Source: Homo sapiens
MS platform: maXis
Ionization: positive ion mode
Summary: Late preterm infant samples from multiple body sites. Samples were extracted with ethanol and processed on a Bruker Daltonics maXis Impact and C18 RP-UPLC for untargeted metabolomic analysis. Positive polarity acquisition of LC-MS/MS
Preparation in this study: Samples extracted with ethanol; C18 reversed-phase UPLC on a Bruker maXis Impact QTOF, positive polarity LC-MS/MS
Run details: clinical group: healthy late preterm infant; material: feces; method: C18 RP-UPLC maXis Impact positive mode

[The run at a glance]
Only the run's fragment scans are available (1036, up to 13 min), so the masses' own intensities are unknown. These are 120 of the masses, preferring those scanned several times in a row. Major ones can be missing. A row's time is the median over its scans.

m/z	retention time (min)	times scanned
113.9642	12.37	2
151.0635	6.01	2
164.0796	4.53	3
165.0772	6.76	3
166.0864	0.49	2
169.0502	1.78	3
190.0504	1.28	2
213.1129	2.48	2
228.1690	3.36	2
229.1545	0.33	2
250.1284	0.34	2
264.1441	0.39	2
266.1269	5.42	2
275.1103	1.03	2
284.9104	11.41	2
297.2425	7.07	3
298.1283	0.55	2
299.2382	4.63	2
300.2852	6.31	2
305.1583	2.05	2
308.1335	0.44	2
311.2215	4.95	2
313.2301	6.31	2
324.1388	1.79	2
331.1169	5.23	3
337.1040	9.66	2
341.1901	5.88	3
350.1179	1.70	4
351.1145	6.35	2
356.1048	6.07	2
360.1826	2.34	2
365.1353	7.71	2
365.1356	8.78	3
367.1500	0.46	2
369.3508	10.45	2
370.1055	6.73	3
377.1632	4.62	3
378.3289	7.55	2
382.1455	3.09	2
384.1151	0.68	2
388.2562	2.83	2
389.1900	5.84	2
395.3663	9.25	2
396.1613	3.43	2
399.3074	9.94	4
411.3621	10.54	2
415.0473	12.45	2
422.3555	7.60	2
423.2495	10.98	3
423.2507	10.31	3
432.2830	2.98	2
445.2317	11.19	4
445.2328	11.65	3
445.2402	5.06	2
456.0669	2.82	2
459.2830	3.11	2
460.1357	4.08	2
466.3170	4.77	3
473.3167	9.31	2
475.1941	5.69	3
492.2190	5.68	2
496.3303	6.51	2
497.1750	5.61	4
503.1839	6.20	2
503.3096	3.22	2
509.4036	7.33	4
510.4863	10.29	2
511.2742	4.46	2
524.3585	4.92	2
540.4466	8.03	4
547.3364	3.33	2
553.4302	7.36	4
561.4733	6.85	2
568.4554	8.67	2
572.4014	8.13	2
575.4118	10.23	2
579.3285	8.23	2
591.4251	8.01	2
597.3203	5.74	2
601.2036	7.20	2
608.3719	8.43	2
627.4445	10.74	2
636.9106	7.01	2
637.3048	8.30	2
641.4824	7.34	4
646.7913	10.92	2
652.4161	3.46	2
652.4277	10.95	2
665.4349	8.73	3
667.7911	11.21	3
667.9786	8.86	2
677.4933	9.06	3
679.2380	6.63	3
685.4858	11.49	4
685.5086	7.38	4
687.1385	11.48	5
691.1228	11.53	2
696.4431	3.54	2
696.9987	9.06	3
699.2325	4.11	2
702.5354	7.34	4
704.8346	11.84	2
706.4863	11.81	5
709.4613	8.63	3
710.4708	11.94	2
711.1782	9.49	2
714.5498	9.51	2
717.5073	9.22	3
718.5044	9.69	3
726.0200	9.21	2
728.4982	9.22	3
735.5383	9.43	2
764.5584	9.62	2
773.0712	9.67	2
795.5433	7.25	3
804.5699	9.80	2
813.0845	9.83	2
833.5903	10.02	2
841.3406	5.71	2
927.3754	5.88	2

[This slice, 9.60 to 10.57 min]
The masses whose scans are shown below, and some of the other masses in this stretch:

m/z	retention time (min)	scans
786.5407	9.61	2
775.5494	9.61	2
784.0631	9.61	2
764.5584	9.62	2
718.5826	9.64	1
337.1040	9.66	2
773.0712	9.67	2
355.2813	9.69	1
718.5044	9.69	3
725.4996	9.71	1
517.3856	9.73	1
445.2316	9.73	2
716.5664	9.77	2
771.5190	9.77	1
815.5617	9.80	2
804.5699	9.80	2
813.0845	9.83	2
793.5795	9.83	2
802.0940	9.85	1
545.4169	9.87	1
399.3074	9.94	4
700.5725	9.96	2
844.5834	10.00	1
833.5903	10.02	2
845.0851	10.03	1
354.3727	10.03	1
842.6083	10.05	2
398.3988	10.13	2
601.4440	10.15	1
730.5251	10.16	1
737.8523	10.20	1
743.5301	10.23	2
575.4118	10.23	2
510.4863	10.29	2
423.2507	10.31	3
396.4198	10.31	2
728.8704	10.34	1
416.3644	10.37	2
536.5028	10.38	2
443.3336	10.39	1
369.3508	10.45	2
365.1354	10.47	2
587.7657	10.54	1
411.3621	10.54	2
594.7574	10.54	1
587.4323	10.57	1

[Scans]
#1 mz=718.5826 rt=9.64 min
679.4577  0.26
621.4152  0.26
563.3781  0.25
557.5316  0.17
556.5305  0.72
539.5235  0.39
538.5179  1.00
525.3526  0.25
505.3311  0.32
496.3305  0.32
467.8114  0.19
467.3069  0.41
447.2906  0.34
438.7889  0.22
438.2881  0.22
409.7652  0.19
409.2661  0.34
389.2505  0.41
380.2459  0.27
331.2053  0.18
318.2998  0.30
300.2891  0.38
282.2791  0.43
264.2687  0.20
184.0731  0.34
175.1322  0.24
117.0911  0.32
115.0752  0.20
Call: Mass differences fit C6H10O5 to 556.5305, C6H12O6 to 538.5179. Ranked ion formulas (unconfirmed): C40H80NO9+ 0.30.

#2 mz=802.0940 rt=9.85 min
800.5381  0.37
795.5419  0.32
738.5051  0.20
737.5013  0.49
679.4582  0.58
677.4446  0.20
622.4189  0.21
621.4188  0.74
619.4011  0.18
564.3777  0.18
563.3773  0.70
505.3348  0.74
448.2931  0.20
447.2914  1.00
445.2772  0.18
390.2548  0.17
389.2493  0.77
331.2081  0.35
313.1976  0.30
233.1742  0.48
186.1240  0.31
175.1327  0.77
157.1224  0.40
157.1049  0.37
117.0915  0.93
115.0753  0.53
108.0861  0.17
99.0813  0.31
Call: No confident match or formula.

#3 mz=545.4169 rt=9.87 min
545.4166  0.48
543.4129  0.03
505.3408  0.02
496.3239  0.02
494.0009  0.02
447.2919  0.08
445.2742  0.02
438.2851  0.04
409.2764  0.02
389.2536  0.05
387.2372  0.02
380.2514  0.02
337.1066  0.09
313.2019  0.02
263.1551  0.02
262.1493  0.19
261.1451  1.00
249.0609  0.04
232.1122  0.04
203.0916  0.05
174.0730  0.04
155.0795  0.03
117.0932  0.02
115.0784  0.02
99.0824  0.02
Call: Ion formula probably C32H58NaO5+. This scan alone may not settle the call.

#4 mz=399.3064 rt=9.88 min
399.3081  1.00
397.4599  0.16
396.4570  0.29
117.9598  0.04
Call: Ion formula probably C28H40Na+. Another ion of the same compound would help confirm this.

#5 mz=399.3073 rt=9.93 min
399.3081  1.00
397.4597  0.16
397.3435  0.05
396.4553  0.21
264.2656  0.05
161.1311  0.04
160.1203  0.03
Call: Ion formula probably C28H40Na+. Another ion of the same compound would help confirm this.

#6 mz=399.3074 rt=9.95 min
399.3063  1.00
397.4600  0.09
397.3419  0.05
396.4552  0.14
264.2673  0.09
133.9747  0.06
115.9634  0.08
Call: Ion formula probably C28H40Na+. Another ion of the same compound would help confirm this.

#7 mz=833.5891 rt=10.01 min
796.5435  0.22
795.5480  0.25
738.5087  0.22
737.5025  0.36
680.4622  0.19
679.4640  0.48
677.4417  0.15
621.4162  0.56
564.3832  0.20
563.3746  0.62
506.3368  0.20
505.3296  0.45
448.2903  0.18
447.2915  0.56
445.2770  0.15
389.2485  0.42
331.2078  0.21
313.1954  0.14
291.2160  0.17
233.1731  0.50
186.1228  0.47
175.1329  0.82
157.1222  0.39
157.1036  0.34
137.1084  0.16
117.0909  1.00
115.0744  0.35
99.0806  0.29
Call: By mass alone: 137.1084 C8H13N2+.

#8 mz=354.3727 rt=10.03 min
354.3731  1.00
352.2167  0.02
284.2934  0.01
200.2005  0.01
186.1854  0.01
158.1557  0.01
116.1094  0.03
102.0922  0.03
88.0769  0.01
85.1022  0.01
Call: Ion C23H48NO+, likely [M+H]+ of C23H47NO; structure open. Likely class: Fatty Acyls. This scan alone may not settle the call.
Ranked candidates for C23H47NO [M+H]+:
  0.09 N,N-dimethylhenicosanamide, CCCCCCCCCCCCCCCCCCCCC(=O)N(C)C
  0.03 N-methyldocosanamide, CCCCCCCCCCCCCCCCCCCCCC(=O)NC
  0.88 other

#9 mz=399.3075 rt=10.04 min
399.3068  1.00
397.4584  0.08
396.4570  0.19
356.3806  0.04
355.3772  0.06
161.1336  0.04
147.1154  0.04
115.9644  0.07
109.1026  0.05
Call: Ion formula probably C28H40Na+. Another ion of the same compound would help confirm this.

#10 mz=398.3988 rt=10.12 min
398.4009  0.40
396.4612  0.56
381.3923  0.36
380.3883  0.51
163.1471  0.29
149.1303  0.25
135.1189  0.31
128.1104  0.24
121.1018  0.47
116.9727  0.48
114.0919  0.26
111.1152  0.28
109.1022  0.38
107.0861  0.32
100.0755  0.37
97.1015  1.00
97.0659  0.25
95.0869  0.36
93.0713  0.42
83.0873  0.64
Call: Mass differences fit H2O to 380.3883. Ion formula probably C25H52NO2+. This scan alone may not settle the call.

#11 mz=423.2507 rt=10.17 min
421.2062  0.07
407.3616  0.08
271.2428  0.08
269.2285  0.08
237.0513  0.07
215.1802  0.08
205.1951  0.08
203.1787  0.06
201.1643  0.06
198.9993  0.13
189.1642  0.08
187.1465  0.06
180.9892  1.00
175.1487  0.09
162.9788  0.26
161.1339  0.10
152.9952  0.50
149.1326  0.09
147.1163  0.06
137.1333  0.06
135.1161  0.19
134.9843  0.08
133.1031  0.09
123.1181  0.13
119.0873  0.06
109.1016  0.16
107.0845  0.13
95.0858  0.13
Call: Peaks explained: 180.9892 C4H6O6P+, 162.9788 C4H4O5P+, 152.9952 C3H6O5P+, 135.1161 C10H15+, 109.1016 C8H13+, 95.0858 C7H11+. Tentatively dibutyl 2-dibutoxyphosphorylbutanedioate, CCCCOC(=O)CC(C(=O)OCCCC)P(=O)(OCCCC)OCCCC or a related isomer (C20H39O7P, [M+H]+).
Ranked candidates for C20H39O7P [M+H]+:
  0.36 dibutyl 2-dibutoxyphosphorylbutanedioate, CCCCOC(=O)CC(C(=O)OCCCC)P(=O)(OCCCC)OCCCC
  0.13 (1,4-dioctoxy-1,4-dioxobutan-2-yl)phosphonic acid, CCCCCCCCOC(=O)CC(C(=O)OCCCCCCCC)P(=O)(O)O
  0.51 other

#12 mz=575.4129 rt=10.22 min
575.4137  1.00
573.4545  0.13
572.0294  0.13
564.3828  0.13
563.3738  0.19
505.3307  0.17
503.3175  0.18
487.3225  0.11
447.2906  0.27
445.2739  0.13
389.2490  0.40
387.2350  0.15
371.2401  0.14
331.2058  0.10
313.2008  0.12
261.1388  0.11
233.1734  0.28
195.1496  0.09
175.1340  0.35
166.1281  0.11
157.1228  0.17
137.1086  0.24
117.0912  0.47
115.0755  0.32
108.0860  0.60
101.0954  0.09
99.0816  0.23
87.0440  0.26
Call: By mass alone: 137.1086 C8H13N2+, 87.0440 C4H7O2+.

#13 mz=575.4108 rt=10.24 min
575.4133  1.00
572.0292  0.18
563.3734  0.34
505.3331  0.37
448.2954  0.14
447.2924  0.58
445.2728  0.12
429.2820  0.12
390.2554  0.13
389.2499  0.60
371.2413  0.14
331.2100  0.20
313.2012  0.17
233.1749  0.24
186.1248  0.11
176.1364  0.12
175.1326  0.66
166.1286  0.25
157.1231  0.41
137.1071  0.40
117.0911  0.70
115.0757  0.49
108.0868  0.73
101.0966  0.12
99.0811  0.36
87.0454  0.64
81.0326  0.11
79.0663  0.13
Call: By mass alone: 87.0454 C4H7O2+.

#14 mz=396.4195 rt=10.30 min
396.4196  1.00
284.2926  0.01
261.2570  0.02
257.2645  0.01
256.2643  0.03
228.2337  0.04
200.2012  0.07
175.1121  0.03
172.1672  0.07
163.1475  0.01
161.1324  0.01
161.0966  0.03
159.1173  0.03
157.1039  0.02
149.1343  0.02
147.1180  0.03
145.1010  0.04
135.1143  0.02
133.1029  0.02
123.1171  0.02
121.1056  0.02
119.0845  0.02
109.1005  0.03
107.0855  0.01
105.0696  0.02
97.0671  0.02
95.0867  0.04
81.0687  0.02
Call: Peaks explained: 256.2643 C16H34NO+, 228.2337 C14H30NO+, 200.2012 C12H26NO+, 123.1171 C9H15+, 109.1005 C8H13+, 95.0867 C7H11+. Ion formula probably C26H54NO+.

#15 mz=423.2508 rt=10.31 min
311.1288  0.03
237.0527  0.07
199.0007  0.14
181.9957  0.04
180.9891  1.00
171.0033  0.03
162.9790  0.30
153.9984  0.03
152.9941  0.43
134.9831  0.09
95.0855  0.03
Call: Ion C20H40O7P+, likely [M+H]+ of C20H39O7P; structure open. This scan alone may not settle the call.
Ranked candidates for C20H39O7P [M+H]+:
  0.30 dibutyl 2-dibutoxyphosphorylbutanedioate, CCCCOC(=O)CC(C(=O)OCCCC)P(=O)(OCCCC)OCCCC
  0.11 (1,4-dioctoxy-1,4-dioxobutan-2-yl)phosphonic acid, CCCCCCCCOC(=O)CC(C(=O)OCCCCCCCC)P(=O)(O)O
  0.59 other

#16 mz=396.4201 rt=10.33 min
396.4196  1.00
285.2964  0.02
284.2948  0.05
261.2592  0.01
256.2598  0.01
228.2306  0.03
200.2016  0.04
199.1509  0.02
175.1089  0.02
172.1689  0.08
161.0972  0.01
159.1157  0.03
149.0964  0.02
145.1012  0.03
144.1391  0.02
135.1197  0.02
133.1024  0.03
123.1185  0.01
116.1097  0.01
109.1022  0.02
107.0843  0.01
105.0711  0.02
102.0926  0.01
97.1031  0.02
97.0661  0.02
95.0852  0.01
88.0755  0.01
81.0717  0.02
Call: Fragments: 284.2948 C18H38NO+, 228.2306 C14H30NO+, 200.2016 C12H26NO+, 172.1689 C10H22NO+. Ion formula probably C26H54NO+.

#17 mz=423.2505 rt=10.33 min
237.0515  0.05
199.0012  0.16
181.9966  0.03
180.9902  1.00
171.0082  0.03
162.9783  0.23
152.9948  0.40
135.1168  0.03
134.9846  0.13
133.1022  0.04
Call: Peaks explained: 199.0012 C4H8O7P+, 180.9902 C4H6O6P+, 162.9783 C4H4O5P+, 152.9948 C3H6O5P+. Tentatively dibutyl 2-dibutoxyphosphorylbutanedioate, CCCCOC(=O)CC(C(=O)OCCCC)P(=O)(OCCCC)OCCCC (C20H39O7P, [M+H]+). Likely class: Organic phosphonic acids and derivatives.
Ranked candidates for C20H39O7P [M+H]+:
  0.64 dibutyl 2-dibutoxyphosphorylbutanedioate, CCCCOC(=O)CC(C(=O)OCCCC)P(=O)(OCCCC)OCCCC
  0.36 other

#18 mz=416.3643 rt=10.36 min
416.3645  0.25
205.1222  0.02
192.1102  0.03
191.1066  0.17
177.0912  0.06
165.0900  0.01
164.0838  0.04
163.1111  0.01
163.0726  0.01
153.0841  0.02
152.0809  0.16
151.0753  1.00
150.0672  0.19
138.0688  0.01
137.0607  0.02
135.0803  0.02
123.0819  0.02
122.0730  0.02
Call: Ranked ion formulas (unconfirmed): C26H46N3O+ 0.50.

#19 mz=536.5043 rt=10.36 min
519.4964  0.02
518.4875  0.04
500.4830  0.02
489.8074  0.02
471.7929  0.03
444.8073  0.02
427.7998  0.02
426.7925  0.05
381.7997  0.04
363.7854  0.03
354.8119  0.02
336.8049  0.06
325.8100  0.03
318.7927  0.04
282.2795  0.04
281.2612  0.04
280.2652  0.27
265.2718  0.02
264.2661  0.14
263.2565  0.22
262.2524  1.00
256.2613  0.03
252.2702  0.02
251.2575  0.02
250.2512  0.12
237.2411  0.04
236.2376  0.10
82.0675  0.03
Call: Ion C34H66NO3+, likely [M+H]+ of C34H65NO3; structure open. This scan alone may not settle the call.

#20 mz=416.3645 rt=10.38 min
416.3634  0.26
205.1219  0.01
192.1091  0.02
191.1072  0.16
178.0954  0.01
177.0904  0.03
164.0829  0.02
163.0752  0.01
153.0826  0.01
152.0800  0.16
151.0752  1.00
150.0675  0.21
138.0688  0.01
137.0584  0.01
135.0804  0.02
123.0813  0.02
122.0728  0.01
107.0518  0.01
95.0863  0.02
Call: Ranked ion formulas (unconfirmed): C26H46N3O+ 0.48.

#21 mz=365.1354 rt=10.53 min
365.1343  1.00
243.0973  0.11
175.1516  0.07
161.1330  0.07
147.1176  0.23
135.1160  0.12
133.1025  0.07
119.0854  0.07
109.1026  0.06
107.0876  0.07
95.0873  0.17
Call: Fragments: 161.1330 C12H17+, 147.1176 C11H15+, 133.1025 C10H13+, 119.0854 C9H11+, 107.0876 C8H11+, 95.0873 C7H11+. Ion formula probably C20H22NaO5+.
Ranked candidates for C20H22O5 [M+Na]+:
  0.14 Di(propylene glycol) dibenzoate, CC(COCC(C)OC(=O)c1ccccc1)OC(=O)c1ccccc1
  0.04 (5-benzoyloxy-3-hydroxy-3-methylpentyl) benzoate, CC(O)(CCOC(=O)c1ccccc1)CCOC(=O)c1ccccc1
  0.82 other

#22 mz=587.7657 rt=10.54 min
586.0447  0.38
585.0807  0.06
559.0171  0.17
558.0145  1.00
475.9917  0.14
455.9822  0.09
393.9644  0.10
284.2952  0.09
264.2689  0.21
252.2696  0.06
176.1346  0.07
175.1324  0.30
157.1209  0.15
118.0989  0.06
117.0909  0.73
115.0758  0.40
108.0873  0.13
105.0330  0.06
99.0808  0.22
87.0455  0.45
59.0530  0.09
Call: By mass alone: 118.0989 C4H12N3O+, 87.0455 C4H7O2+.

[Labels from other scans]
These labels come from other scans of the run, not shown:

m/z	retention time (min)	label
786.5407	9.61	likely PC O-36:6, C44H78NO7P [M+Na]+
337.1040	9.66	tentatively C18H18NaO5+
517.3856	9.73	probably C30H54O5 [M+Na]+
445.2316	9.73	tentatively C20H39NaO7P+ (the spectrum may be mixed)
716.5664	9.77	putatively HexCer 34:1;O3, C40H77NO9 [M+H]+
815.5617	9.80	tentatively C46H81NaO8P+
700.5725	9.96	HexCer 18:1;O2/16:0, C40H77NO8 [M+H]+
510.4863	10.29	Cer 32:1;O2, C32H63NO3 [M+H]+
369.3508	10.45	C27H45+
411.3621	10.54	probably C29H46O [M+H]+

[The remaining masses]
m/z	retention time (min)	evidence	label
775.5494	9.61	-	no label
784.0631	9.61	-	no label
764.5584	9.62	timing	probably [M+H]+ of the molecule that gives 786.5407 (likely PC O-36:6)
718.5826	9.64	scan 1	no label
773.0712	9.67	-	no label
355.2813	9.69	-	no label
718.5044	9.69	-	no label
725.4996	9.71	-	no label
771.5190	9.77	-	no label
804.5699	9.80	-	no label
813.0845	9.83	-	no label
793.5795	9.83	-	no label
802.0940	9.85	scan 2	no label
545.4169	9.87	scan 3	tentatively C32H58NaO5+
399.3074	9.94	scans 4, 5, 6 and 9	tentatively C28H40Na+
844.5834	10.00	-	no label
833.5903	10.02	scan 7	no label
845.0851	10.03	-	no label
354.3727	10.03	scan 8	probably C23H47NO [M+H]+
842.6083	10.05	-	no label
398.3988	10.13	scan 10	tentatively C25H52NO2+
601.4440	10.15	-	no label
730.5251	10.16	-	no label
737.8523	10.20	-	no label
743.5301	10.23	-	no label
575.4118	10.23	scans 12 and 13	no label
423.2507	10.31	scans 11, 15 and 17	tentatively dibutyl 2-dibutoxyphosphorylbutanedioate or an isomer, C20H39O7P [M+H]+, usually a lab contaminant
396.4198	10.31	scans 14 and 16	tentatively C26H54NO+
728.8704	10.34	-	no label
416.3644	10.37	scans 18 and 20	no label
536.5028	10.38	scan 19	probably C34H65NO3 [M+H]+
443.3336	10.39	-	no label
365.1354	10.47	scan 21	tentatively C20H22NaO5+
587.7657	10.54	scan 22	no label
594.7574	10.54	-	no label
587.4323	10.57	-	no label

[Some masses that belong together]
- At 9.61 min, 2 masses probably come from one molecule, likely PC O-36:6 (C44H78NO7P): 786.5407 [M+Na]+ and 764.5584 [M+H]+.